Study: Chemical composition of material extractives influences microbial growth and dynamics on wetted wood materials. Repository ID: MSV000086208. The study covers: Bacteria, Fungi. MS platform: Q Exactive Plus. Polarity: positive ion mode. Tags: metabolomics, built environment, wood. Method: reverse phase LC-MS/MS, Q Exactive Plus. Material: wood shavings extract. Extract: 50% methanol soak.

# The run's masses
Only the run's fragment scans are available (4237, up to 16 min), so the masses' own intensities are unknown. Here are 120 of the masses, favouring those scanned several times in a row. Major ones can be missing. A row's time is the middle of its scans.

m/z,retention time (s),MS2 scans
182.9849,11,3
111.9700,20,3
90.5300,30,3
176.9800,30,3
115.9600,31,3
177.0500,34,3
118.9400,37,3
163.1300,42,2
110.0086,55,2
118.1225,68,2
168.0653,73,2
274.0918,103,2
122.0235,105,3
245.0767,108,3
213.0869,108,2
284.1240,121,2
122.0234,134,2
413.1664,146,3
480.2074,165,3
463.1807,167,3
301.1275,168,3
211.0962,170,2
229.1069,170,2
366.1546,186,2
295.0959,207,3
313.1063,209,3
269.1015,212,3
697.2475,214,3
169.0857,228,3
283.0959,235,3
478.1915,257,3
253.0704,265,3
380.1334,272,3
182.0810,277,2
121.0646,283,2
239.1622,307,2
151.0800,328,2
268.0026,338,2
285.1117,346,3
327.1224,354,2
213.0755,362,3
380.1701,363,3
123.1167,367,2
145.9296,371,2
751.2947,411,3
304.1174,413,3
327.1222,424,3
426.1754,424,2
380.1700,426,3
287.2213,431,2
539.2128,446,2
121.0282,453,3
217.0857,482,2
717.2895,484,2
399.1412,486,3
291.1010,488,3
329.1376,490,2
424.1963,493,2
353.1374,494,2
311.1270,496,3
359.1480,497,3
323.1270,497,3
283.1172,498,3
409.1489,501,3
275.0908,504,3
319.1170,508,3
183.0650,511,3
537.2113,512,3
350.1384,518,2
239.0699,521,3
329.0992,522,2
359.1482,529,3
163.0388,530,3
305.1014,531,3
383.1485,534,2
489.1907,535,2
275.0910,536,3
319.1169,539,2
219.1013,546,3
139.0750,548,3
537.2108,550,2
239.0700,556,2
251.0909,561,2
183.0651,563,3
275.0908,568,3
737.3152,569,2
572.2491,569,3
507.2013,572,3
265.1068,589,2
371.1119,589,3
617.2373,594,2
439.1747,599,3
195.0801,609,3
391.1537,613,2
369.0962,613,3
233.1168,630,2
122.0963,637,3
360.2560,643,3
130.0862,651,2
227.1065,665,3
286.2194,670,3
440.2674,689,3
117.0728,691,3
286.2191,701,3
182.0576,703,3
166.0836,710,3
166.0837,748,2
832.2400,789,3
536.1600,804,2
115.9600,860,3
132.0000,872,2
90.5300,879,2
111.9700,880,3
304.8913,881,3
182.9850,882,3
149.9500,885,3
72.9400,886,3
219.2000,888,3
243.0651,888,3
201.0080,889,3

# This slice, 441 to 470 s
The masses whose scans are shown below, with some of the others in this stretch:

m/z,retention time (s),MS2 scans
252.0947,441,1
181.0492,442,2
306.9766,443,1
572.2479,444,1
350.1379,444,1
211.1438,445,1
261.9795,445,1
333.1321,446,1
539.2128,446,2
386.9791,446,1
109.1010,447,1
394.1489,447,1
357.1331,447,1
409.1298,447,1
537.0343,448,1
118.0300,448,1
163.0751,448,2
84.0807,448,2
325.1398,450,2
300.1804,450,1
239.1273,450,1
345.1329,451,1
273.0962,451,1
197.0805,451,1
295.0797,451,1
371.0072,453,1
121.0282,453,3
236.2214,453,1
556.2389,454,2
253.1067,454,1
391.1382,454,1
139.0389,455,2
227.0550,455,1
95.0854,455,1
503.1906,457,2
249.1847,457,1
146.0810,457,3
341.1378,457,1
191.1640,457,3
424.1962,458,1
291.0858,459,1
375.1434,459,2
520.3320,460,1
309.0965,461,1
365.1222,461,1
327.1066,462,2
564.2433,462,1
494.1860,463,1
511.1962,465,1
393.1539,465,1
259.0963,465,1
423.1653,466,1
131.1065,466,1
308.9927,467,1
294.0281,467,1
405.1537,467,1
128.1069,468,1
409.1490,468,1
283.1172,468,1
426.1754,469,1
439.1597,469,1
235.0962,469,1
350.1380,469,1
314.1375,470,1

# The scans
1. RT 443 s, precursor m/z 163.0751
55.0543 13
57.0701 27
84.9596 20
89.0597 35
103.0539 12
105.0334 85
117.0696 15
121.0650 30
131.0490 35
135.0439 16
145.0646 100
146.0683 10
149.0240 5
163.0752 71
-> The ion is C10H11O2+. (p = 1.00).
Fragment ions:
  163.0752 C10H11O2+ precursor
  145.0646 C10H9O+ loss of H2O
  135.0439 C8H7O2+ loss of C2H4
  131.0490 C9H7O+ loss of CH4O
  121.0650 C8H9O+ loss of C2H2O
  117.0696 C9H9+ loss of CH2O2
  105.0334 C7H5O+ loss of C3H6O
  103.0539 C8H7+ loss of C2H4O2
  55.0543 C4H7+

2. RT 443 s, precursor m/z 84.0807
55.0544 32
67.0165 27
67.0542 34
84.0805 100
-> The ion is C5H10N+. Possibly formed in the source. (p = 0.99).
Fragment ions:
  84.0805 C5H10N+ precursor
  67.0542 C5H7+ loss of NH3
  55.0544 C4H7+ loss of CH3N

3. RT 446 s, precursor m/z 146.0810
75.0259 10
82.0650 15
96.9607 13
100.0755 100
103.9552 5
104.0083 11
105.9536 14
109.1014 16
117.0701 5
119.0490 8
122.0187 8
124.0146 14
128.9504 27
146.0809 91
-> C6H12NO3+; most likely C6H11NO3 as [M+H]+. No structure assigned. (p = 0.92).
Fragment ions:
  146.0809 C6H12NO3+ precursor
  100.0755 C5H10NO+ loss of CH2O2
  82.0650 C5H8N+ loss of CH2O2 + H2O

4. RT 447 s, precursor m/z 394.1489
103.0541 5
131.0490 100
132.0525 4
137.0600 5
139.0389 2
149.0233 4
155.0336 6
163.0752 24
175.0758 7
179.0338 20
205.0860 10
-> Tentative formulas, best first: C19H24NO8+, score 0.58. The first would be C19H20O8 as [M+NH4]+. Under C19H24NO8+: assigned ions: 205.0860 C12H13O3+, 179.0338 C9H7O4+, 175.0758 C11H11O2+, 163.0752 C10H11O2+, 155.0336 C7H7O4+, 137.0600 C8H9O2+, 131.0490 C9H7O+, 103.0541 C8H7+. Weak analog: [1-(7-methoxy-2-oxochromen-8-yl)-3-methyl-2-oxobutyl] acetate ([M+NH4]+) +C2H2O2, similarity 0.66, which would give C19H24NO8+.

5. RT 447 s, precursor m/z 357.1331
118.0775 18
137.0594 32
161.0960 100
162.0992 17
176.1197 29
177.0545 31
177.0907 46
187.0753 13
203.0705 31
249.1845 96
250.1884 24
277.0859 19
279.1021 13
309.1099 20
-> The ion is C20H21O6+. (p = 0.94).
Fragment ions:
  309.1099 C19H17O4+ loss of CH4O2
  279.1021 C18H15O3+ loss of C2H6O3
  277.0859 C18H13O3+
  203.0705 C12H11O3+
  187.0753 C12H11O2+
  177.0907 C11H13O2+
  177.0545 C10H9O3+
  161.0960 C11H13O+
  137.0594 C8H9O2+
Structure candidates, most likely first:
  Pluviatilol, COc1cc(C2OCC3C(c4ccc5c(c4)OCO5)OCC23)ccc1O as [M+H]+: 0.08
  6-hydroxypinoresinol, COc1cc(C2OCC3C2COC3(O)c2ccc(O)c(OC)c2)ccc1O as [M+H-H2O]+: 0.04
  Balanophonin, COc1cc(C2Oc3c(OC)cc(C=CC=O)cc3C2CO)ccc1O as [M+H]+: 0.04
  none of these: 0.84

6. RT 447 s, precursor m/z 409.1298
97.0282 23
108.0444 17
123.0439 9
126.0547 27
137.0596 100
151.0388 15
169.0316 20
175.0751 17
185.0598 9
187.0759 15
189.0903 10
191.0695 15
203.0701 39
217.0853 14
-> Tentative formulas, best first: C15H25N2O9S+, score 0.11.

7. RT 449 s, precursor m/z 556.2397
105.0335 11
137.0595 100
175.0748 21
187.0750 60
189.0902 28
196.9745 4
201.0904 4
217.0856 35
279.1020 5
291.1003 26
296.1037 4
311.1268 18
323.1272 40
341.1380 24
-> COc1cc(C(O)C2COC(c3ccc(OC4OC(CO)C(O)C(O)C4O)c(OC)c3)C2CO)ccc1O or a close isomer (C26H34O12, [M+NH4]+). (p = 0.93).
Fragment ions:
  291.1003 C19H15O3+
  279.1020 C18H15O3+
  217.0856 C13H13O3+
  201.0904 C13H13O2+
  189.0902 C12H13O2+
  187.0750 C12H11O2+
  175.0748 C11H11O2+
  137.0595 C8H9O2+
  105.0335 C7H5O+
Structure candidates for C26H34O12 [M+NH4]+, most likely first:
  olivil 4-O-glucopyranoside, COc1cc(CC2(O)COC(c3ccc(OC4OC(CO)C(O)C(O)C4O)c(OC)c3)C2CO)ccc1O: 0.08
  COc1cc(C(O)C2COC(c3ccc(OC4OC(CO)C(O)C(O)C4O)c(OC)c3)C2CO)ccc1O: 0.08
  Olivil 4'-O-glucoside, COc1cc(C2OCC(O)(Cc3ccc(OC4OC(CO)C(O)C(O)C4O)c(OC)c3)C2CO)ccc1O: 0.06
  COc1cc2c(cc1O)CC(O)(CO)C(CO)C2c1ccc(OC2OC(CO)C(O)C(O)C2O)c(OC)c1: 0.05
  Tanegoside (Not validated), COc1cc(C2OCC(C(OC3OC(CO)C(O)C(O)C3O)c3ccc(O)c(OC)c3)C2CO)ccc1O: 0.04
  none of these: 0.69

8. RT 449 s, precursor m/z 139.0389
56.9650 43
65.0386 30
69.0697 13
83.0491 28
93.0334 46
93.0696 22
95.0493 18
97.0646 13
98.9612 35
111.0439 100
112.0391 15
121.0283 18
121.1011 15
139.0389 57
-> The ion is C7H7O3+. Possibly formed in the source. (p = 1.00).
Fragment ions:
  139.0389 C7H7O3+ precursor
  121.0283 C7H5O2+ loss of H2O
  111.0439 C6H7O2+ loss of CO
  95.0493 C6H7O+ loss of CO2
  93.0334 C6H5O+ loss of CH2O2
  83.0491 C5H7O+ loss of C2O2
  65.0386 C5H5+ loss of C2H2O3

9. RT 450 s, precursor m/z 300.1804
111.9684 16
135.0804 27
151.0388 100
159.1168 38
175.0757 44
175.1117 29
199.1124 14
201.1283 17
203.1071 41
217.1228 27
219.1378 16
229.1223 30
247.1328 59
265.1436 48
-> C15H26NO5+; most likely C15H22O5 as [M+NH4]+. No structure assigned. (p = 0.94).
Fragment ions:
  265.1436 C15H21O4+ loss of H2O + NH3
  247.1328 C15H19O3+ loss of 2 H2O + NH3
  229.1223 C15H17O2+
  219.1378 C14H19O2+
  217.1228 C14H17O2+
  203.1071 C13H15O2+
  201.1283 C14H17O+
  199.1124 C14H15O+
  175.1117 C12H15O+
  159.1168 C12H15+
  151.0388 C8H7O3+
  135.0804 C9H11O+

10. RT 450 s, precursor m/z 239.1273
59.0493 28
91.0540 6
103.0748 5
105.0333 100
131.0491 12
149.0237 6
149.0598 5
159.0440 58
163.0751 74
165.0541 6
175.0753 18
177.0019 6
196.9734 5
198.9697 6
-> C13H19O4+; most likely C13H18O4 as [M+H]+. No structure assigned. (p = 0.98).
Fragment ions:
  175.0753 C11H11O2+
  165.0541 C9H9O3+ loss of C4H10O
  163.0751 C10H11O2+ loss of C3H8O2
  159.0440 C10H7O2+
  149.0598 C9H9O2+ loss of C4H10O2
  131.0491 C9H7O+
  105.0333 C7H5O+
  103.0748 C5H11O2+
  91.0540 C7H7+
  59.0493 C3H7O+

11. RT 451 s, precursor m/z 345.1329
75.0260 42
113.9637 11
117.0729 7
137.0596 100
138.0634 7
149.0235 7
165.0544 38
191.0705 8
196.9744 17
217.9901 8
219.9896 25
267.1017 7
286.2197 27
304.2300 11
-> C19H21O6+; most likely C19H20O6 as [M+H]+. No structure assigned. (p = 0.74).
Fragment ions:
  267.1017 C17H15O3+ loss of C2H6O3
  191.0705 C11H11O3+
  165.0544 C9H9O3+
  149.0235 C8H5O3+
  137.0596 C8H9O2+

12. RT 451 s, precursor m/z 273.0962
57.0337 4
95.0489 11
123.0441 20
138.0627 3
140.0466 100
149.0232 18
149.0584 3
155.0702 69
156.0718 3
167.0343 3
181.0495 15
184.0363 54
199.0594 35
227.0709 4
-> C12H17O7+; most likely C12H16O7 as [M+H]+. No structure assigned. (p = 0.99).
Fragment ions:
  199.0594 C9H11O5+ loss of C3H6O2
  181.0495 C9H9O4+ loss of C3H8O3
  155.0702 C8H11O3+
  149.0232 C8H5O3+
  123.0441 C7H7O2+
  95.0489 C6H7O+
  57.0337 C3H5O+
Structure candidates for C12H16O7 [M+H]+, most likely first:
  COc1cc(C(=O)O)cc(OC)c1OCC(O)CO (in silico): 0.13
  2,3-dihydroxypropyl 4-hydroxy-3,5-dimethoxybenzoate, COc1cc(C(=O)OCC(O)CO)cc(OC)c1O: 0.10
  COc1cc(C(=O)OC(CO)CO)cc(OC)c1O: 0.10
  COc1cc(C(=O)O)cc(OC)c1OC(CO)CO (in silico): 0.03
  none of these: 0.64

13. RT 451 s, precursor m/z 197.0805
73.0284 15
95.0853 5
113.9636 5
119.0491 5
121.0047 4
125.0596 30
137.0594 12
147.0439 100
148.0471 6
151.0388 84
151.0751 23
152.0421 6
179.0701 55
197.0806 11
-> C10H13O4+; most likely C10H12O4 as [M+H]+. No structure assigned. (p = 0.98).
Fragment ions:
  197.0806 C10H13O4+ precursor
  179.0701 C10H11O3+ loss of H2O
  151.0751 C9H11O2+ loss of CH2O2
  151.0388 C8H7O3+ loss of C2H6O
  147.0439 C9H7O2+
  137.0594 C8H9O2+ loss of C2H4O2
  125.0596 C7H9O2+ loss of C3H4O2
  119.0491 C8H7O+ loss of C2H6O3
  95.0853 C7H11+
  73.0284 C3H5O2+
Structure candidates for C10H12O4 [M+H]+, most likely first:
  beta-Hydroxypropiovanillone, COc1cc(C(=O)CCO)ccc1O: 0.49
  2,4'-dihydroxy-3'-methoxypropiophenone, COc1cc(C(=O)C(C)O)ccc1O: 0.10
  none of these: 0.41

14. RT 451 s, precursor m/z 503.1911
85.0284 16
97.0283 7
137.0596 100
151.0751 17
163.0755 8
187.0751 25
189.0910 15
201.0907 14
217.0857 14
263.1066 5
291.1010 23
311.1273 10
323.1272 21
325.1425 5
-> Comes out with scan 7, and the two masses fit one molecule, C26H34O12, as [M+NH4]+ there and [M+H-2H2O]+ here. The ion is then C26H31O10+.
Fragment ions:
  325.1425 C20H21O4+
  323.1272 C20H19O4+
  311.1273 C19H19O4+
  291.1010 C19H15O3+
  263.1066 C18H15O2+
  217.0857 C13H13O3+
  201.0907 C13H13O2+
  189.0910 C12H13O2+
  187.0751 C12H11O2+
  163.0755 C10H11O2+
  151.0751 C9H11O2+
  137.0596 C8H9O2+
  97.0283 C5H5O2+
  85.0284 C4H5O2+

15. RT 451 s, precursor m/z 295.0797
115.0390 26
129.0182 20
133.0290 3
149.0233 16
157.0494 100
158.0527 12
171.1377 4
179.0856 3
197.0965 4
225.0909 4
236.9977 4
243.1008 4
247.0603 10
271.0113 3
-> Elutes with scan 12, and the two masses fit one molecule, C12H16O7, as [M+H]+ there and [M+Na]+ here. That would make the ion C12H16NaO7+.
Fragment ions:
  157.0494 C7H9O4+
  149.0233 C8H5O3+
  129.0182 C5H5O4+
  115.0390 C5H7O3+

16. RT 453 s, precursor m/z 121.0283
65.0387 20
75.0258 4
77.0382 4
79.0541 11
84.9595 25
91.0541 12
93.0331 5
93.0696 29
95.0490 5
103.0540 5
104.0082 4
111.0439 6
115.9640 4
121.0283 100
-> The ion is C7H5O2+.

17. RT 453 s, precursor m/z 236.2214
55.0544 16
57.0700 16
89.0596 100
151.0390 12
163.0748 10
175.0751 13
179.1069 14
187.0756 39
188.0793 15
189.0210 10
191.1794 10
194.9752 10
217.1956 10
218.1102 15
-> Best ion formula, uncertain: C12H30NO3+. This spectrum alone may not be enough to confirm it.

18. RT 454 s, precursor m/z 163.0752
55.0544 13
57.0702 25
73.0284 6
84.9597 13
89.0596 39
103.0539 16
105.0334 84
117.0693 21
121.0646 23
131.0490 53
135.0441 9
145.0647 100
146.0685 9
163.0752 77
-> The ion is C10H11O2+. (p = 1.00).
Fragment ions:
  163.0752 C10H11O2+ precursor
  145.0647 C10H9O+ loss of H2O
  135.0441 C8H7O2+ loss of C2H4
  131.0490 C9H7O+ loss of CH4O
  121.0646 C8H9O+ loss of C2H2O
  117.0693 C9H9+ loss of CH2O2
  105.0334 C7H5O+ loss of C3H6O
  103.0539 C8H7+ loss of C2H4O2
  73.0284 C3H5O2+ loss of C7H6
  55.0544 C4H7+

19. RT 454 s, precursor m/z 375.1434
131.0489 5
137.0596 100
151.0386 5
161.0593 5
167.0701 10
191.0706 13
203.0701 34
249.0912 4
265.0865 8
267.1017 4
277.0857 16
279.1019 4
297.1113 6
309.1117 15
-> The ion is C20H23O7+. (p = 0.99).
Fragment ions:
  309.1117 C19H17O4+
  297.1113 C18H17O4+ loss of C2H6O3
  279.1019 C18H15O3+
  277.0857 C18H13O3+
  267.1017 C17H15O3+
  265.0865 C17H13O3+
  249.0912 C17H13O2+
  203.0701 C12H11O3+
  191.0706 C11H11O3+
  167.0701 C9H11O3+
  161.0593 C10H9O2+
  151.0386 C8H7O3+
  137.0596 C8H9O2+
  131.0489 C9H7O+
Structure candidates for C20H22O7 [M+H]+, most likely first:
  Nortrachelogenin, COc1cc(CC2COC(=O)C2(O)Cc2ccc(O)c(OC)c2)ccc1O: 0.06
  COc1cc(C2OCC3(OC3c3ccc(O)c(OC)c3)C2CO)ccc1O: 0.04
  none of these: 0.90

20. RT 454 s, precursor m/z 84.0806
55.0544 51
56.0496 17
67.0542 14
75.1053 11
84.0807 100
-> The ion is C5H10N+. Possibly formed in the source. (p = 1.00).
Fragment ions:
  84.0807 C5H10N+ precursor
  67.0542 C5H7+ loss of NH3
  56.0496 C3H6N+ loss of C2H4
  55.0544 C4H7+ loss of CH3N

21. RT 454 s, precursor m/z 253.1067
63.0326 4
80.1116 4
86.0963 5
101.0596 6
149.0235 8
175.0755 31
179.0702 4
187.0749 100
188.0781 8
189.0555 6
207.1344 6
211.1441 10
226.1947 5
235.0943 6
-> C13H17O5+; most likely C13H16O5 as [M+H]+. No structure assigned. (p = 0.93).
Fragment ions:
  235.0943 C13H15O4+ loss of H2O
  189.0555 C11H9O3+
  187.0749 C12H11O2+
  179.0702 C10H11O3+ loss of C3H6O2
  175.0755 C11H11O2+ loss of C2H6O3
  149.0235 C8H5O3+
  101.0596 C5H9O2+

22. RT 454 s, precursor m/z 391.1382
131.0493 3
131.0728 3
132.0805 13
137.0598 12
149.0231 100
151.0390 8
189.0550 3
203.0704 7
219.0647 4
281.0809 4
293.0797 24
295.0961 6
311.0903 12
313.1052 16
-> Fragments with one fitting formula: 132.0805 C9H10N+. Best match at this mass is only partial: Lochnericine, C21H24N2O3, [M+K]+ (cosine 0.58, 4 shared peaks).

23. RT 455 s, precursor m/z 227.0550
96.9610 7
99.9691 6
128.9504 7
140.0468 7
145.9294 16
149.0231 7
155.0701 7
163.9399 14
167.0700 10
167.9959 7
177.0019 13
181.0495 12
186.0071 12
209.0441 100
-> C10H11O6+; most likely C10H10O6 as [M+H]+. No structure assigned. (p = 0.89).
Fragment ions:
  209.0441 C10H9O5+ loss of H2O
  181.0495 C9H9O4+ loss of CH2O2
  155.0701 C8H11O3+ loss of C2O3
  149.0231 C8H5O3+ loss of C2H6O3

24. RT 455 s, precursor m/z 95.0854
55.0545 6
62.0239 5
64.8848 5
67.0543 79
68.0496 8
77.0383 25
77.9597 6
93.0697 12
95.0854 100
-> The ion is C7H11+. Possibly formed in the source. (p = 0.99).
Fragment ions:
  95.0854 C7H11+ precursor
  67.0543 C5H7+ loss of C2H4
  55.0545 C4H7+ loss of C3H4

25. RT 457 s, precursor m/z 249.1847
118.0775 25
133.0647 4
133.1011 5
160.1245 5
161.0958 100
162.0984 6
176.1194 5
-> The ion is C16H25O2+. Possibly formed in the source. (p = 0.98).
Fragment ions:
  161.0958 C11H13O+ loss of C5H12O
  133.1011 C10H13+

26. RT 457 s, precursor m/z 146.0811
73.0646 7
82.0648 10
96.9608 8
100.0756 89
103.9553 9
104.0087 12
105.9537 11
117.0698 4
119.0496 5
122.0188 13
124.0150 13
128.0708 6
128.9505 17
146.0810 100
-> C6H12NO3+; most likely C6H11NO3 as [M+H]+. No structure assigned. (p = 0.93).
Fragment ions:
  146.0810 C6H12NO3+ precursor
  128.0708 C6H10NO2+ loss of H2O
  100.0756 C5H10NO+ loss of CH2O2
  82.0648 C5H8N+ loss of CH2O2 + H2O
  73.0646 C4H9O+ loss of C2H3NO2

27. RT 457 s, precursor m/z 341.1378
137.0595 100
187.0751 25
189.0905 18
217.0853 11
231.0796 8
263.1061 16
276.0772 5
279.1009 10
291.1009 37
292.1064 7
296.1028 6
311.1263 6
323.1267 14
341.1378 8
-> The ion is C20H21O5+. (p = 1.00).
Fragment ions:
  341.1378 C20H21O5+ precursor
  323.1267 C20H19O4+ loss of H2O
  311.1263 C19H19O4+ loss of CH2O
  291.1009 C19H15O3+
  279.1009 C18H15O3+ loss of C2H6O2
  263.1061 C18H15O2+ loss of C2H6O3
  231.0796 C17H11O+
  217.0853 C13H13O3+
  189.0905 C12H13O2+
  187.0751 C12H11O2+
  137.0595 C8H9O2+

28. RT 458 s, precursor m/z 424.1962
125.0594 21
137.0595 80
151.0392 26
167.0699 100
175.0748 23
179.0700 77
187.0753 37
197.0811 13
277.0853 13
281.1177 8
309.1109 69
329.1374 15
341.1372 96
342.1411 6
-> Best ion formula, uncertain: C21H30NO8+. (p = 0.85).
Fragment ions:
  341.1372 C20H21O5+
  329.1374 C19H21O5+
  309.1109 C19H17O4+
  281.1177 C18H17O3+
  277.0853 C18H13O3+
  197.0811 C10H13O4+
  187.0753 C12H11O2+
  179.0700 C10H11O3+
  175.0748 C11H11O2+
  167.0699 C9H11O3+
  151.0392 C8H7O3+
  137.0595 C8H9O2+
  125.0594 C7H9O2+

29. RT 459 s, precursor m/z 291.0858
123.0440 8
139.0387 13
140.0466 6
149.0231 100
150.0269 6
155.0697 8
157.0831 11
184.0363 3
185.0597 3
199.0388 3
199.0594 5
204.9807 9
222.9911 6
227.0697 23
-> Best ion formula, uncertain: C15H15O6+. (p = 0.81).
Fragment ions:
  227.0697 C14H11O3+ loss of CH2O2 + H2O
  199.0594 C9H11O5+ loss of C6H4O
  155.0697 C8H11O3+
  149.0231 C8H5O3+
  139.0387 C7H7O3+
  123.0440 C7H7O2+

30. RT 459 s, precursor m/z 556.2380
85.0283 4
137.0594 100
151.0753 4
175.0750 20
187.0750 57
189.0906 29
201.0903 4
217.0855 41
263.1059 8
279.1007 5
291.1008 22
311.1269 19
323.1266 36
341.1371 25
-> COc1cc(C(O)C2COC(c3ccc(OC4OC(CO)C(O)C(O)C4O)c(OC)c3)C2CO)ccc1O or a close isomer (C26H34O12, [M+NH4]+). (p = 0.93). Class: Lignan glycosides.
Fragment ions:
  291.1008 C19H15O3+
  279.1007 C18H15O3+
  263.1059 C18H15O2+
  217.0855 C13H13O3+
  201.0903 C13H13O2+
  189.0906 C12H13O2+
  187.0750 C12H11O2+
  175.0750 C11H11O2+
  151.0753 C9H11O2+
  137.0594 C8H9O2+
  85.0283 C4H5O2+
Structure candidates for C26H34O12 [M+NH4]+, most likely first:
  olivil 4-O-glucopyranoside, COc1cc(CC2(O)COC(c3ccc(OC4OC(CO)C(O)C(O)C4O)c(OC)c3)C2CO)ccc1O: 0.08
  COc1cc(C(O)C2COC(c3ccc(OC4OC(CO)C(O)C(O)C4O)c(OC)c3)C2CO)ccc1O: 0.08
  Olivil 4'-O-glucoside, COc1cc(C2OCC(O)(Cc3ccc(OC4OC(CO)C(O)C(O)C4O)c(OC)c3)C2CO)ccc1O: 0.06
  COc1cc2c(cc1O)CC(O)(CO)C(CO)C2c1ccc(OC2OC(CO)C(O)C(O)C2O)c(OC)c1: 0.05
  Tanegoside (Not validated), COc1cc(C2OCC(C(OC3OC(CO)C(O)C(O)C3O)c3ccc(O)c(OC)c3)C2CO)ccc1O: 0.04
  none of these: 0.69

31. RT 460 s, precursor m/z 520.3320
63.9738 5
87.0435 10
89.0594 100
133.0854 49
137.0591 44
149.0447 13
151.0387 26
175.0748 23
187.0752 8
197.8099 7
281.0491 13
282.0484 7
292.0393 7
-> Likely undecaethylene glycol, OCCOCCOCCOCCOCCOCCOCCOCCOCCOCCOCCO (C22H46O12, [M+NH4]+). (p = 0.87).
Fragment ions:
  187.0752 C12H11O2+
  175.0748 C11H11O2+
  151.0387 C8H7O3+
  149.0447 C5H9O5+
  137.0591 C8H9O2+
  133.0854 C6H13O3+ (*CCOCCOCCO)
  89.0594 C4H9O2+ (*CCOCCO)
  87.0435 C4H7O2+
Structure candidates for C22H46O12 [M+NH4]+, most likely first:
  undecaethylene glycol, OCCOCCOCCOCCOCCOCCOCCOCCOCCOCCOCCO: 0.87
  none of these: 0.13

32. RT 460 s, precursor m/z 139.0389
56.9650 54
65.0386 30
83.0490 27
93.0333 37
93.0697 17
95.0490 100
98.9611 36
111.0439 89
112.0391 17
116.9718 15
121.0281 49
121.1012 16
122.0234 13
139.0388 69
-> The ion is C7H7O3+. (p = 1.00).
Fragment ions:
  139.0388 C7H7O3+ precursor
  121.0281 C7H5O2+ loss of H2O
  111.0439 C6H7O2+ loss of CO
  95.0490 C6H7O+ loss of CO2
  93.0333 C6H5O+ loss of CH2O2
  83.0490 C5H7O+ loss of C2O2
  65.0386 C5H5+ loss of C2H2O3

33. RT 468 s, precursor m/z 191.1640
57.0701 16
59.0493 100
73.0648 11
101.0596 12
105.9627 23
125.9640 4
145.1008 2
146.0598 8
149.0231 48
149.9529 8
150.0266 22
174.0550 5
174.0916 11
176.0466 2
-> C10H23O3+; most likely C10H22O3 as [M+H]+. No structure assigned. (p = 0.90).
Fragment ions:
  101.0596 C5H9O2+
  73.0648 C4H9O+
  59.0493 C3H7O+
  57.0701 C4H9+
Structure candidates for C10H22O3 [M+H]+, most likely first:
  1-(1-butoxypropan-2-yloxy)propan-2-ol, CCCCOCC(C)OCC(C)O: 0.20
  2-(2-butoxypropoxy)propan-1-ol, CCCCOC(C)COC(C)CO: 0.04
  none of these: 0.76

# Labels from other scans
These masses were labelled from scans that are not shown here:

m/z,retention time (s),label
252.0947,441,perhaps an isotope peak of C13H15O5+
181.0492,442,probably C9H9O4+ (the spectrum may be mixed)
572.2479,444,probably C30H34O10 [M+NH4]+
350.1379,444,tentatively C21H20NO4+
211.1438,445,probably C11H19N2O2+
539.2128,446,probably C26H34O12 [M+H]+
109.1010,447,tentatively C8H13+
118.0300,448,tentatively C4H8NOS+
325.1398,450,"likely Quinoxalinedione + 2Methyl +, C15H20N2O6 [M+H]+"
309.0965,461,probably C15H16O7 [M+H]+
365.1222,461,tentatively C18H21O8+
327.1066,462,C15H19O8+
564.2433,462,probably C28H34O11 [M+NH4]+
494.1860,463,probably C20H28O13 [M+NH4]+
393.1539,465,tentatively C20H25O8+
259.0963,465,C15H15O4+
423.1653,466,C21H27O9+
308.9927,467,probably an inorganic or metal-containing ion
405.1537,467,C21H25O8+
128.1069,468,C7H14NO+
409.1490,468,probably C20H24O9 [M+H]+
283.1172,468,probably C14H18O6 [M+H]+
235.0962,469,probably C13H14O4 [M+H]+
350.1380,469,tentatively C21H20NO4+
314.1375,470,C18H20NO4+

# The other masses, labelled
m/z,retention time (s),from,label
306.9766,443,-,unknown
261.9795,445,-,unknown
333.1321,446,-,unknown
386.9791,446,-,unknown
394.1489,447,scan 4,unknown
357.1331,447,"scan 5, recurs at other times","C20H21O6+ (perhaps background, or a peak's tail)"
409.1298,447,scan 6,unknown
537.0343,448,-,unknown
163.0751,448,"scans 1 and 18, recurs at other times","C10H11O2+ (perhaps background, or a peak's tail)"
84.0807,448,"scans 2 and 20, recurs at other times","C5H10N+ (perhaps background, or a peak's tail)"
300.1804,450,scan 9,probably C15H22O5 [M+NH4]+
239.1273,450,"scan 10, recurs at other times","probably C13H18O4 [M+H]+ (perhaps background, or a peak's tail)"
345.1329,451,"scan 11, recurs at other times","probably C19H20O6 [M+H]+ (perhaps background, or a peak's tail)"
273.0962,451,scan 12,probably C12H16O7 [M+H]+
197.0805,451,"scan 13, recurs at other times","probably C10H12O4 [M+H]+ (perhaps background, or a peak's tail)"
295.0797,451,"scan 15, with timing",probably [M+Na]+ of the molecule that gives 273.0962 (C12H16O7)
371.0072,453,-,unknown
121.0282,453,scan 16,probably C7H5O2+
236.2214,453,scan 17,tentatively C12H30NO3+
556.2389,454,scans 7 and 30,"COc1cc(C(O)C2COC(c3ccc(OC4OC(CO)C(O)C(O)C4O)c(OC)c3)C2CO)ccc1O or an isomer, C26H34O12 [M+NH4]+"
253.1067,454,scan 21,probably C13H16O5 [M+H]+
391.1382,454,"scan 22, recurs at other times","unknown (perhaps background, or a peak's tail)"
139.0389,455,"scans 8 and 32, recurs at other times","C7H7O3+ (perhaps background, or a peak's tail)"
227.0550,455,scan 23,probably C10H10O6 [M+H]+
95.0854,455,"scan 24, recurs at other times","C7H11+ (perhaps background, or a peak's tail)"
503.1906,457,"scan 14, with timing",probably [M+H-2H2O]+ of the molecule that gives 556.2389 (C26H34O12)
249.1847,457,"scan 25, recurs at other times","C16H25O2+ (perhaps background, or a peak's tail)"
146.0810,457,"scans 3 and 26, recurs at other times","probably C6H11NO3 [M+H]+ (perhaps background, or a peak's tail)"
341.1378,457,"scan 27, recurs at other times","C20H21O5+ (perhaps background, or a peak's tail)"
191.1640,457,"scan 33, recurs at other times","probably C10H22O3 [M+H]+ (perhaps background, or a peak's tail)"
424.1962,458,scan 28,tentatively C21H30NO8+
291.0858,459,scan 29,tentatively C15H15O6+
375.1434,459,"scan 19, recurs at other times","C20H23O7+ (perhaps background, or a peak's tail)"
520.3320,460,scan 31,"likely undecaethylene glycol, C22H46O12 [M+NH4]+, usually a lab contaminant"
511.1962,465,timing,probably [M+H-2H2O]+ of the molecule that gives 564.2433 (C28H34O11)
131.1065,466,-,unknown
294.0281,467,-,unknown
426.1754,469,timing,probably [M+NH4]+ of the molecule that gives 409.1490 (C20H24O9)
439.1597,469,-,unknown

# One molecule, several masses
- At 451 s, 2 masses probably come from one molecule, C12H16O7: 273.0962 [M+H]+ and 295.0797 [M+Na]+.
- At 454 s, 2 masses probably come from one molecule, COc1cc(C(O)C2COC(c3ccc(OC4OC(CO)C(O)C(O)C4O)c(OC)c3)C2CO)ccc1O or an isomer (C26H34O12): 556.2389 [M+NH4]+ and 503.1906 [M+H-2H2O]+.
- At 462 s, 2 masses probably come from one molecule, C28H34O11: 564.2433 [M+NH4]+ and 511.1962 [M+H-2H2O]+.
- At 468 s, 2 masses probably come from one molecule, C20H24O9: 409.1490 [M+H]+ and 426.1754 [M+NH4]+.